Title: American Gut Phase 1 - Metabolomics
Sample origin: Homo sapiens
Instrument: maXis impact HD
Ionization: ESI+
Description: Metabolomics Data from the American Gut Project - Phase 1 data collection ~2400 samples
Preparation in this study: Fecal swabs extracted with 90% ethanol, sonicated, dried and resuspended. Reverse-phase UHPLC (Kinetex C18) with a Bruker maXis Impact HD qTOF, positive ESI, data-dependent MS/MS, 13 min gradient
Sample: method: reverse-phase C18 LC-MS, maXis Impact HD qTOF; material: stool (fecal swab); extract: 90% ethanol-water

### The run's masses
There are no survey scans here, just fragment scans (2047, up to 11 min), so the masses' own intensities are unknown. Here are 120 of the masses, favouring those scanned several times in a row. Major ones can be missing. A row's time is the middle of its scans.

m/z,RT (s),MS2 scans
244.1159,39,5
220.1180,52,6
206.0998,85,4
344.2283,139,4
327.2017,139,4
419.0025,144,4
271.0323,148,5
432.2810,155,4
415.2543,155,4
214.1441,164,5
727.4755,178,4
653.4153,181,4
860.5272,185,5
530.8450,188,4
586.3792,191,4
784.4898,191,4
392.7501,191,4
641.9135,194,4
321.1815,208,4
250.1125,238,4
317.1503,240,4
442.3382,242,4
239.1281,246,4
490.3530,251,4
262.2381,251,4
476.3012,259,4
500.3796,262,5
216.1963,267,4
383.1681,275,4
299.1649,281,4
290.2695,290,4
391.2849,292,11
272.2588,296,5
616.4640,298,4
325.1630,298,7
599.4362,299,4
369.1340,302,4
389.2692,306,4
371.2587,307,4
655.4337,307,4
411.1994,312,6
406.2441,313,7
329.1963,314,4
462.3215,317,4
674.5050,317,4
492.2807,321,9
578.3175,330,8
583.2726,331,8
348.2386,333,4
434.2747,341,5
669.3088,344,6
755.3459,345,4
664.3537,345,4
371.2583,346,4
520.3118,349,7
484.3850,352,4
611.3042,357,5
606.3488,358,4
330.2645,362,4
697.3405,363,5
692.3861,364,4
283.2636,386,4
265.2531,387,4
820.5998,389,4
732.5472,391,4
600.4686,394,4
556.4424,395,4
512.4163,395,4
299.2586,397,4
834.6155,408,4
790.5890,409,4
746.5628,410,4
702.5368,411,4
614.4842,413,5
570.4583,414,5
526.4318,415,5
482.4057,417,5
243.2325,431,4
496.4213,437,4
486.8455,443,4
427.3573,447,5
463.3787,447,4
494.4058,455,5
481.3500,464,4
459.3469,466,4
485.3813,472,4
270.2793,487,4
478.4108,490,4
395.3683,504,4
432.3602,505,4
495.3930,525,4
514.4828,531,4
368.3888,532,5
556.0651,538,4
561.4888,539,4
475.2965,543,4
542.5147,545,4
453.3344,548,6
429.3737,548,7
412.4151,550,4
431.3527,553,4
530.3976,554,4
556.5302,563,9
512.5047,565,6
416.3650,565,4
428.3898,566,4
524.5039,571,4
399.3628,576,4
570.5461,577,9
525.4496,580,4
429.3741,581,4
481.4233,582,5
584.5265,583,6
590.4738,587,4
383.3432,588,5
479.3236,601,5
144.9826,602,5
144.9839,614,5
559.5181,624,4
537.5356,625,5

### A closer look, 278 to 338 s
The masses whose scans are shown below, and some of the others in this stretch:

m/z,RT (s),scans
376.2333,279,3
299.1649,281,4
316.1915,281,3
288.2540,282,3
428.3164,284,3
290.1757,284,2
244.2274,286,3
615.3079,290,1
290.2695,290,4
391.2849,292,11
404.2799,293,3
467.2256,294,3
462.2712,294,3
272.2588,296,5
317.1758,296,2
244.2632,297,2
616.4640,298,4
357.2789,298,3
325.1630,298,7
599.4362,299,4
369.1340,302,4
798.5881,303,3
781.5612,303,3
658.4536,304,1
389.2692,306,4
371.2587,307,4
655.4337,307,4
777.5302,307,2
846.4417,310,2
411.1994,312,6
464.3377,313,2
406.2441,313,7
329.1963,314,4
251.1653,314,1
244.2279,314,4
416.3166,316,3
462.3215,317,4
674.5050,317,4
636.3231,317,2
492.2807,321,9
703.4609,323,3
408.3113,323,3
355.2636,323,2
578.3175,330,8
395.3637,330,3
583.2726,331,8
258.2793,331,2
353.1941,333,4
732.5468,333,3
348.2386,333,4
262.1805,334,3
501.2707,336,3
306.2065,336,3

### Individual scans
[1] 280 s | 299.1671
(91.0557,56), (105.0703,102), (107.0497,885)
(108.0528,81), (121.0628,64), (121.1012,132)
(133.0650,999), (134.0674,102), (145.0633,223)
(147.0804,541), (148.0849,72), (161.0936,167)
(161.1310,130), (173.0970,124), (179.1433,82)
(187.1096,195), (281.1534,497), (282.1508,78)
Candidate ion formulas, none certain: C16H27O3S+ 0.56. If C16H27O3S+: fragments: 179.1433 C12H19O+, 147.0804 C10H11O+, 133.0650 C9H9O+, 121.1012 C9H13+, 107.0497 C7H7O+, 105.0703 C8H9+.

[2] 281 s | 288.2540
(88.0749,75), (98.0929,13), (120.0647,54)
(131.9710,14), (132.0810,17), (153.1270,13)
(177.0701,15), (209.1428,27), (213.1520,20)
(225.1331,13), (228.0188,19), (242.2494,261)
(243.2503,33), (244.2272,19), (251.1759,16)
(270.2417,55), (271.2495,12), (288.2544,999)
C16H34NO3+; most likely C16H33NO3 as [M+H]+. No structure assigned.

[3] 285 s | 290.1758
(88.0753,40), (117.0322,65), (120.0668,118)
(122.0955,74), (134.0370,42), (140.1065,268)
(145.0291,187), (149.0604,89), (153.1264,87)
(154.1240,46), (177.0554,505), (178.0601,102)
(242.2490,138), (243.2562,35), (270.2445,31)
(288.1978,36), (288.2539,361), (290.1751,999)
Tentative composition C17H24NO3+.

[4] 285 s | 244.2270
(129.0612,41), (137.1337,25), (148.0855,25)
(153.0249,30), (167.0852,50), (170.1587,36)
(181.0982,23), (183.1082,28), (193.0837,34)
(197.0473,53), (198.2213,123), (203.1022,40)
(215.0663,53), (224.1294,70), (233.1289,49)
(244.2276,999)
Tentative composition C14H30NO2+.

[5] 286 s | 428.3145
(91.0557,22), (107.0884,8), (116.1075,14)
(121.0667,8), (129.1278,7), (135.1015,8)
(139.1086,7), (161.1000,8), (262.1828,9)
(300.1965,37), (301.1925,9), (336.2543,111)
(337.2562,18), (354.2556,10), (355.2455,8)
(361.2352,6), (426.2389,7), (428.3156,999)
Tentative composition C27H42NO3+. A better scan would help confirm this. Confidence 0.89.
Fragment ions:
428.3156 = C27H42NO3+ (precursor)
336.2543 = C20H34NO3+ loss of C7H8
300.1965 = C19H26NO2+
135.1015 = C6H15O3+
129.1278 = C8H17O+
116.1075 = C6H14NO+

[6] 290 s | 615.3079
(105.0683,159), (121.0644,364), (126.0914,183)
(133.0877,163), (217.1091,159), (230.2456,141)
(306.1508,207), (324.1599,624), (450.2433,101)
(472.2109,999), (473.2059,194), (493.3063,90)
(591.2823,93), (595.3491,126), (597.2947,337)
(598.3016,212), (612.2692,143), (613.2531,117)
Precursor loses H2O to 597.2947. Fragments with one fitting formula: 126.0914 C7H12NO+.

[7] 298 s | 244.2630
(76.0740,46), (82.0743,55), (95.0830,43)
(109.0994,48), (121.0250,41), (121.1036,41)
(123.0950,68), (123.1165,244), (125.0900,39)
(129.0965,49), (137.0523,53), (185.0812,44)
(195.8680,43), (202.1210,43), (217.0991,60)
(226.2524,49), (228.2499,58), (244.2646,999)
Tentative composition C15H34NO+.

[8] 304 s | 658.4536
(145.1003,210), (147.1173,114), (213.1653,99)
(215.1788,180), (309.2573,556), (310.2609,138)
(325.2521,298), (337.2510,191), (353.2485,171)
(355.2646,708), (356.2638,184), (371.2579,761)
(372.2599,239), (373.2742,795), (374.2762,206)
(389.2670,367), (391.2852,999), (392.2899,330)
Fragments with one fitting formula: 147.1173 C11H15+, 145.1003 C11H13+.

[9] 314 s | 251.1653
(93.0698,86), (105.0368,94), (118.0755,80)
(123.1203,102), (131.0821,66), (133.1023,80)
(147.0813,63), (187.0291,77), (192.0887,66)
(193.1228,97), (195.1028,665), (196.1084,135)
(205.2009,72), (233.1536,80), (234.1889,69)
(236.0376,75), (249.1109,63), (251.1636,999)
Tentative composition C15H23O3+. A better scan would help confirm this.

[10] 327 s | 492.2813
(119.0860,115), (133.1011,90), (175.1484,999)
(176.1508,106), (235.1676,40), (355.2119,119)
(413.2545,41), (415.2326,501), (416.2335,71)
C23H42NO10+; most likely C23H38O10 as [M+NH4]+. No structure assigned. Confidence 0.86. Likely class: Carboxylic acids and derivatives.
Possible structures for C23H38O10 [M+NH4]+ (probability):
(4,6,7,9-tetraacetyloxy-5-propyldecan-2-yl) acetate, CCCC(C(CC(C)OC(C)=O)OC(C)=O)C(OC(C)=O)C(CC(C)OC(C)=O)OC(C)=O, p=9%
CCCC(CC(CC(CC(CC(C)OC(C)=O)OC(C)=O)OC(C)=O)OC(C)=O)OC(C)=O (in silico), p=5%
none of these, p=86%
Fragment ions:
415.2326 = C21H35O8+ loss of C2H7NO2
413.2545 = C22H37O7+ loss of CH5NO3
355.2119 = C19H31O6+
235.1676 = C15H23O2+
175.1484 = C13H19+
119.0860 = C9H11+

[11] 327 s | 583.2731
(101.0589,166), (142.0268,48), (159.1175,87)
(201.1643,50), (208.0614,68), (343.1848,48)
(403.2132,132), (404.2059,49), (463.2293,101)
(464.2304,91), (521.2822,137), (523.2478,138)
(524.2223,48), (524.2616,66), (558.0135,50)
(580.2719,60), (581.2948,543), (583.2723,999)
Tentative composition C27H44NaO12+. A better scan would help confirm this.

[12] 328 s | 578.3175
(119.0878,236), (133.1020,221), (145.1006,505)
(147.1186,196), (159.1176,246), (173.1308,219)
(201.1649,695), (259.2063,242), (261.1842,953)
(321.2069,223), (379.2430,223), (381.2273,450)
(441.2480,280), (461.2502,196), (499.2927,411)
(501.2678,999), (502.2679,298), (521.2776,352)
Tentative composition C27H48NO12+. A better scan would help confirm this.

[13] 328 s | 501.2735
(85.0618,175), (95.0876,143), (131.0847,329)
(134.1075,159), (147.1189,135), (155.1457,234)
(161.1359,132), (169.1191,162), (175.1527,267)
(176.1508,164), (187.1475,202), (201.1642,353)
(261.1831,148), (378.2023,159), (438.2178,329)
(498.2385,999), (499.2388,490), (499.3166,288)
Fragments with one fitting formula: 131.0847 C10H11+.

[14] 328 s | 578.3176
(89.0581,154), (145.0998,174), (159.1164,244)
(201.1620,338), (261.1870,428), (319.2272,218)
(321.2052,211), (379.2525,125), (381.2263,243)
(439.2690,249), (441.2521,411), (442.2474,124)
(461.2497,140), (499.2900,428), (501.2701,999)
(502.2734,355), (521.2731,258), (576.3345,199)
Tentative composition C27H48NO12+. A better scan would help confirm this. Confidence 0.80.
Fragment ions:
501.2701 = C25H41O10+ loss of C2H7NO2
499.2900 = C26H43O9+ loss of CH5NO3
461.2497 = C26H37O7+
441.2521 = C26H35NO5+•
439.2690 = C24H39O7+
381.2263 = C21H33O6+
321.2052 = C19H29O4+
319.2272 = C20H31O3+
159.1164 = C12H15+

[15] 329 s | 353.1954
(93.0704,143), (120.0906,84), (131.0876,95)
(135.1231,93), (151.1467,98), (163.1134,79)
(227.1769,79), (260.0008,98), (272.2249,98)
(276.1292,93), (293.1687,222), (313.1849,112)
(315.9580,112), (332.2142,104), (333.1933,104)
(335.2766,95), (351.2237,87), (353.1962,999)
Fragments with one fitting formula: 93.0704 C7H9+.

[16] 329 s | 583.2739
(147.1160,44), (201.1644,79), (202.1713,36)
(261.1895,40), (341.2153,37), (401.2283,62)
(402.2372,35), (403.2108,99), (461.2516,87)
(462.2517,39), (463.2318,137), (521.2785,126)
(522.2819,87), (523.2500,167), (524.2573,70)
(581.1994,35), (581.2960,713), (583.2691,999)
Precursor loses C2H4O2 to 523.2500, C6H12O6 to 403.2108. Fragments with one fitting formula: 147.1160 C11H15+.

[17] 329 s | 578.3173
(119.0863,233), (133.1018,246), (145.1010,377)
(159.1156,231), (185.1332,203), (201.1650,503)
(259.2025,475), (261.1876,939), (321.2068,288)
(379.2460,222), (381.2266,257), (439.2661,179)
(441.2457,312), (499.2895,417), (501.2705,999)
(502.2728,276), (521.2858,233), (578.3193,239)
Tentative composition C27H48NO12+. Confidence 0.67.
Fragment ions:
578.3193 = C27H48NO12+ (precursor)
501.2705 = C25H41O10+ loss of C2H7NO2
499.2895 = C26H43O9+ loss of CH5NO3
441.2457 = C23H37O8+
439.2661 = C24H39O7+
381.2266 = C21H33O6+
379.2460 = C22H35O5+
321.2068 = C19H29O4+
185.1332 = C14H17+
159.1156 = C12H15+
145.1010 = C11H13+

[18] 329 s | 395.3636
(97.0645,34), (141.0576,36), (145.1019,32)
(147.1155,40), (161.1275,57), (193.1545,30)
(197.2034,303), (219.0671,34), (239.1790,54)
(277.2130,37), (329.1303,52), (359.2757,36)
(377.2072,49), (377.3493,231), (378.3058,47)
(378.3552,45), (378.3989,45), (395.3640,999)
Ion formula C24H47N2O2+; adduct and structure open. A better scan would help confirm this.

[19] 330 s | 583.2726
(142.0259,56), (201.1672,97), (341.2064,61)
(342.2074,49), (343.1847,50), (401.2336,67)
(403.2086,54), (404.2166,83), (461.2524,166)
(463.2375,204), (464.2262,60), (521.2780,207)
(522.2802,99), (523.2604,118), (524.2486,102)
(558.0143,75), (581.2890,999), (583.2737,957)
Tentative composition C27H44NaO12+. A better scan would help confirm this. Much of the strong signal is not assigned to this ion.

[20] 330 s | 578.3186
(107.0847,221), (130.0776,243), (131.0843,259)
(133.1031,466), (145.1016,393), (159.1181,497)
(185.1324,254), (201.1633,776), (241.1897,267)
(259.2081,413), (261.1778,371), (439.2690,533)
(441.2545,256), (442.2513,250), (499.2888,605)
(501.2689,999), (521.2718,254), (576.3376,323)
Tentative composition C27H48NO12+. A better scan would help confirm this. Confidence 0.75.
Fragment ions:
501.2689 = C25H41O10+ loss of C2H7NO2
499.2888 = C26H43O9+ loss of CH5NO3
439.2690 = C24H39O7+
201.1633 = C15H21+
185.1324 = C14H17+
145.1016 = C11H13+
131.0843 = C10H11+
130.0776 = C10H10+•
107.0847 = C8H11+

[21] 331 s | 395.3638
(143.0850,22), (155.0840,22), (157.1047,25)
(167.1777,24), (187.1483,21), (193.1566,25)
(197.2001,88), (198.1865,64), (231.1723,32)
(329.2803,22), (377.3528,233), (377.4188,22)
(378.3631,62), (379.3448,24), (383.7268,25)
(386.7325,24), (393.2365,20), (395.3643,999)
Tentative composition C24H47N2O2+. Confidence 0.69.
Fragment ions:
395.3643 = C24H47N2O2+ (precursor)
377.3528 = C24H45N2O+ loss of H2O
197.2001 = C12H25N2+
187.1483 = C14H19+
143.0850 = C11H11+

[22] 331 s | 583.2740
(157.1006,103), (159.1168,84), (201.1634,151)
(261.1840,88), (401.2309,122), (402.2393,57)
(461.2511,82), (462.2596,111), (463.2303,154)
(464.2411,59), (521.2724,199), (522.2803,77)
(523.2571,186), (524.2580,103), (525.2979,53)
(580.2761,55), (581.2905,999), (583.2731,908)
Tentative composition C27H44NaO12+. A better scan would help confirm this.

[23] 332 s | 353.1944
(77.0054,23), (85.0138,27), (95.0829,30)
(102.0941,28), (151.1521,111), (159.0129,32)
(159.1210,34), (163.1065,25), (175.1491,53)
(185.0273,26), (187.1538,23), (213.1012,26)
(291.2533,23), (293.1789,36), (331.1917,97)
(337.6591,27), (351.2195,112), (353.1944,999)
Tentative composition C17H30NaO6+. A better scan would help confirm this.

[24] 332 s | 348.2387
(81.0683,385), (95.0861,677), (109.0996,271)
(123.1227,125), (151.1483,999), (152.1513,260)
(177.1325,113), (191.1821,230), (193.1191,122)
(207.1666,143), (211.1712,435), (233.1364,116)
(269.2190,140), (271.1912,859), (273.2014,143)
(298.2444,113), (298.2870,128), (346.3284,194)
Tentative composition C17H34NO6+.

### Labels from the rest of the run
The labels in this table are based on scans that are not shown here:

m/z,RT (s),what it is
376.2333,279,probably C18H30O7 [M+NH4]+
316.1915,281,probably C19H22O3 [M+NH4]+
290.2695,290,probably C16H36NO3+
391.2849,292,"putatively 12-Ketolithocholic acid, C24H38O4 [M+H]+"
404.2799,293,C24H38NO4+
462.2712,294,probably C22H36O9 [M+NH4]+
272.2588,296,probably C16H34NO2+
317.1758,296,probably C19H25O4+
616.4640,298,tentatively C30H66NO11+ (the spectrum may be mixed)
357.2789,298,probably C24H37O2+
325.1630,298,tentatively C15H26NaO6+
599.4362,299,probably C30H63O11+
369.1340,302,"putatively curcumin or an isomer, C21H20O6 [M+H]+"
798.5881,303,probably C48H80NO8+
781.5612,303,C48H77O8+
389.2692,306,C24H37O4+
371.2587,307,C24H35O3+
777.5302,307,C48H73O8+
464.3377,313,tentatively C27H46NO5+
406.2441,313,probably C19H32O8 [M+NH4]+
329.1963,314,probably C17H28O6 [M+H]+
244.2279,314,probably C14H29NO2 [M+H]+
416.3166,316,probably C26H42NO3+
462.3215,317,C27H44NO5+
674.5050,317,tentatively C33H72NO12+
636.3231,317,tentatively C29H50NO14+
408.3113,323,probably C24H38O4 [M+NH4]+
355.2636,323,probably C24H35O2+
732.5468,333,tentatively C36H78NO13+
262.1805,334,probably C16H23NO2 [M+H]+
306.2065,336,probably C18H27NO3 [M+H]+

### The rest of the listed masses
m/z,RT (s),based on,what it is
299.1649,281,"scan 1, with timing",probably [M+H]+ of the molecule that gives 316.1915 (C19H22O3)
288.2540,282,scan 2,probably C16H33NO3 [M+H]+
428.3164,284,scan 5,tentatively C27H42NO3+
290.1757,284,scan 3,tentatively C17H24NO3+
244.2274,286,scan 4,tentatively C14H30NO2+
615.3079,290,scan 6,not assigned
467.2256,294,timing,probably [M+Na]+ of the molecule that gives 462.2712 (C22H36O9)
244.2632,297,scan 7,tentatively C15H34NO+
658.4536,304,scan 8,not assigned
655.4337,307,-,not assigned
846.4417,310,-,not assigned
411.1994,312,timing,probably [M+Na]+ of the molecule that gives 406.2441 (C19H32O8)
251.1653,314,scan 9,tentatively C15H23O3+
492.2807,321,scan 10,probably C23H38O10 [M+NH4]+
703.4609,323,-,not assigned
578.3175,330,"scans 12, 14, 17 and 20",tentatively C27H48NO12+
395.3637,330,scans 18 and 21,probably C24H47N2O2+
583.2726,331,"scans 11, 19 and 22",tentatively C27H44NaO12+
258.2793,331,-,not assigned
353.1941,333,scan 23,tentatively C17H30NaO6+
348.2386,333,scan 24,tentatively C17H34NO6+
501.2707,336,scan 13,not assigned

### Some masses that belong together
- At 281 s, 2 masses probably come from one molecule, C19H22O3: 316.1915 [M+NH4]+ and 299.1649 [M+H]+.
- At 294 s, 2 masses probably come from one molecule, C22H36O9: 462.2712 [M+NH4]+ and 467.2256 [M+Na]+.
- At 313 s, 2 masses probably come from one molecule, C19H32O8: 406.2441 [M+NH4]+ and 411.1994 [M+Na]+.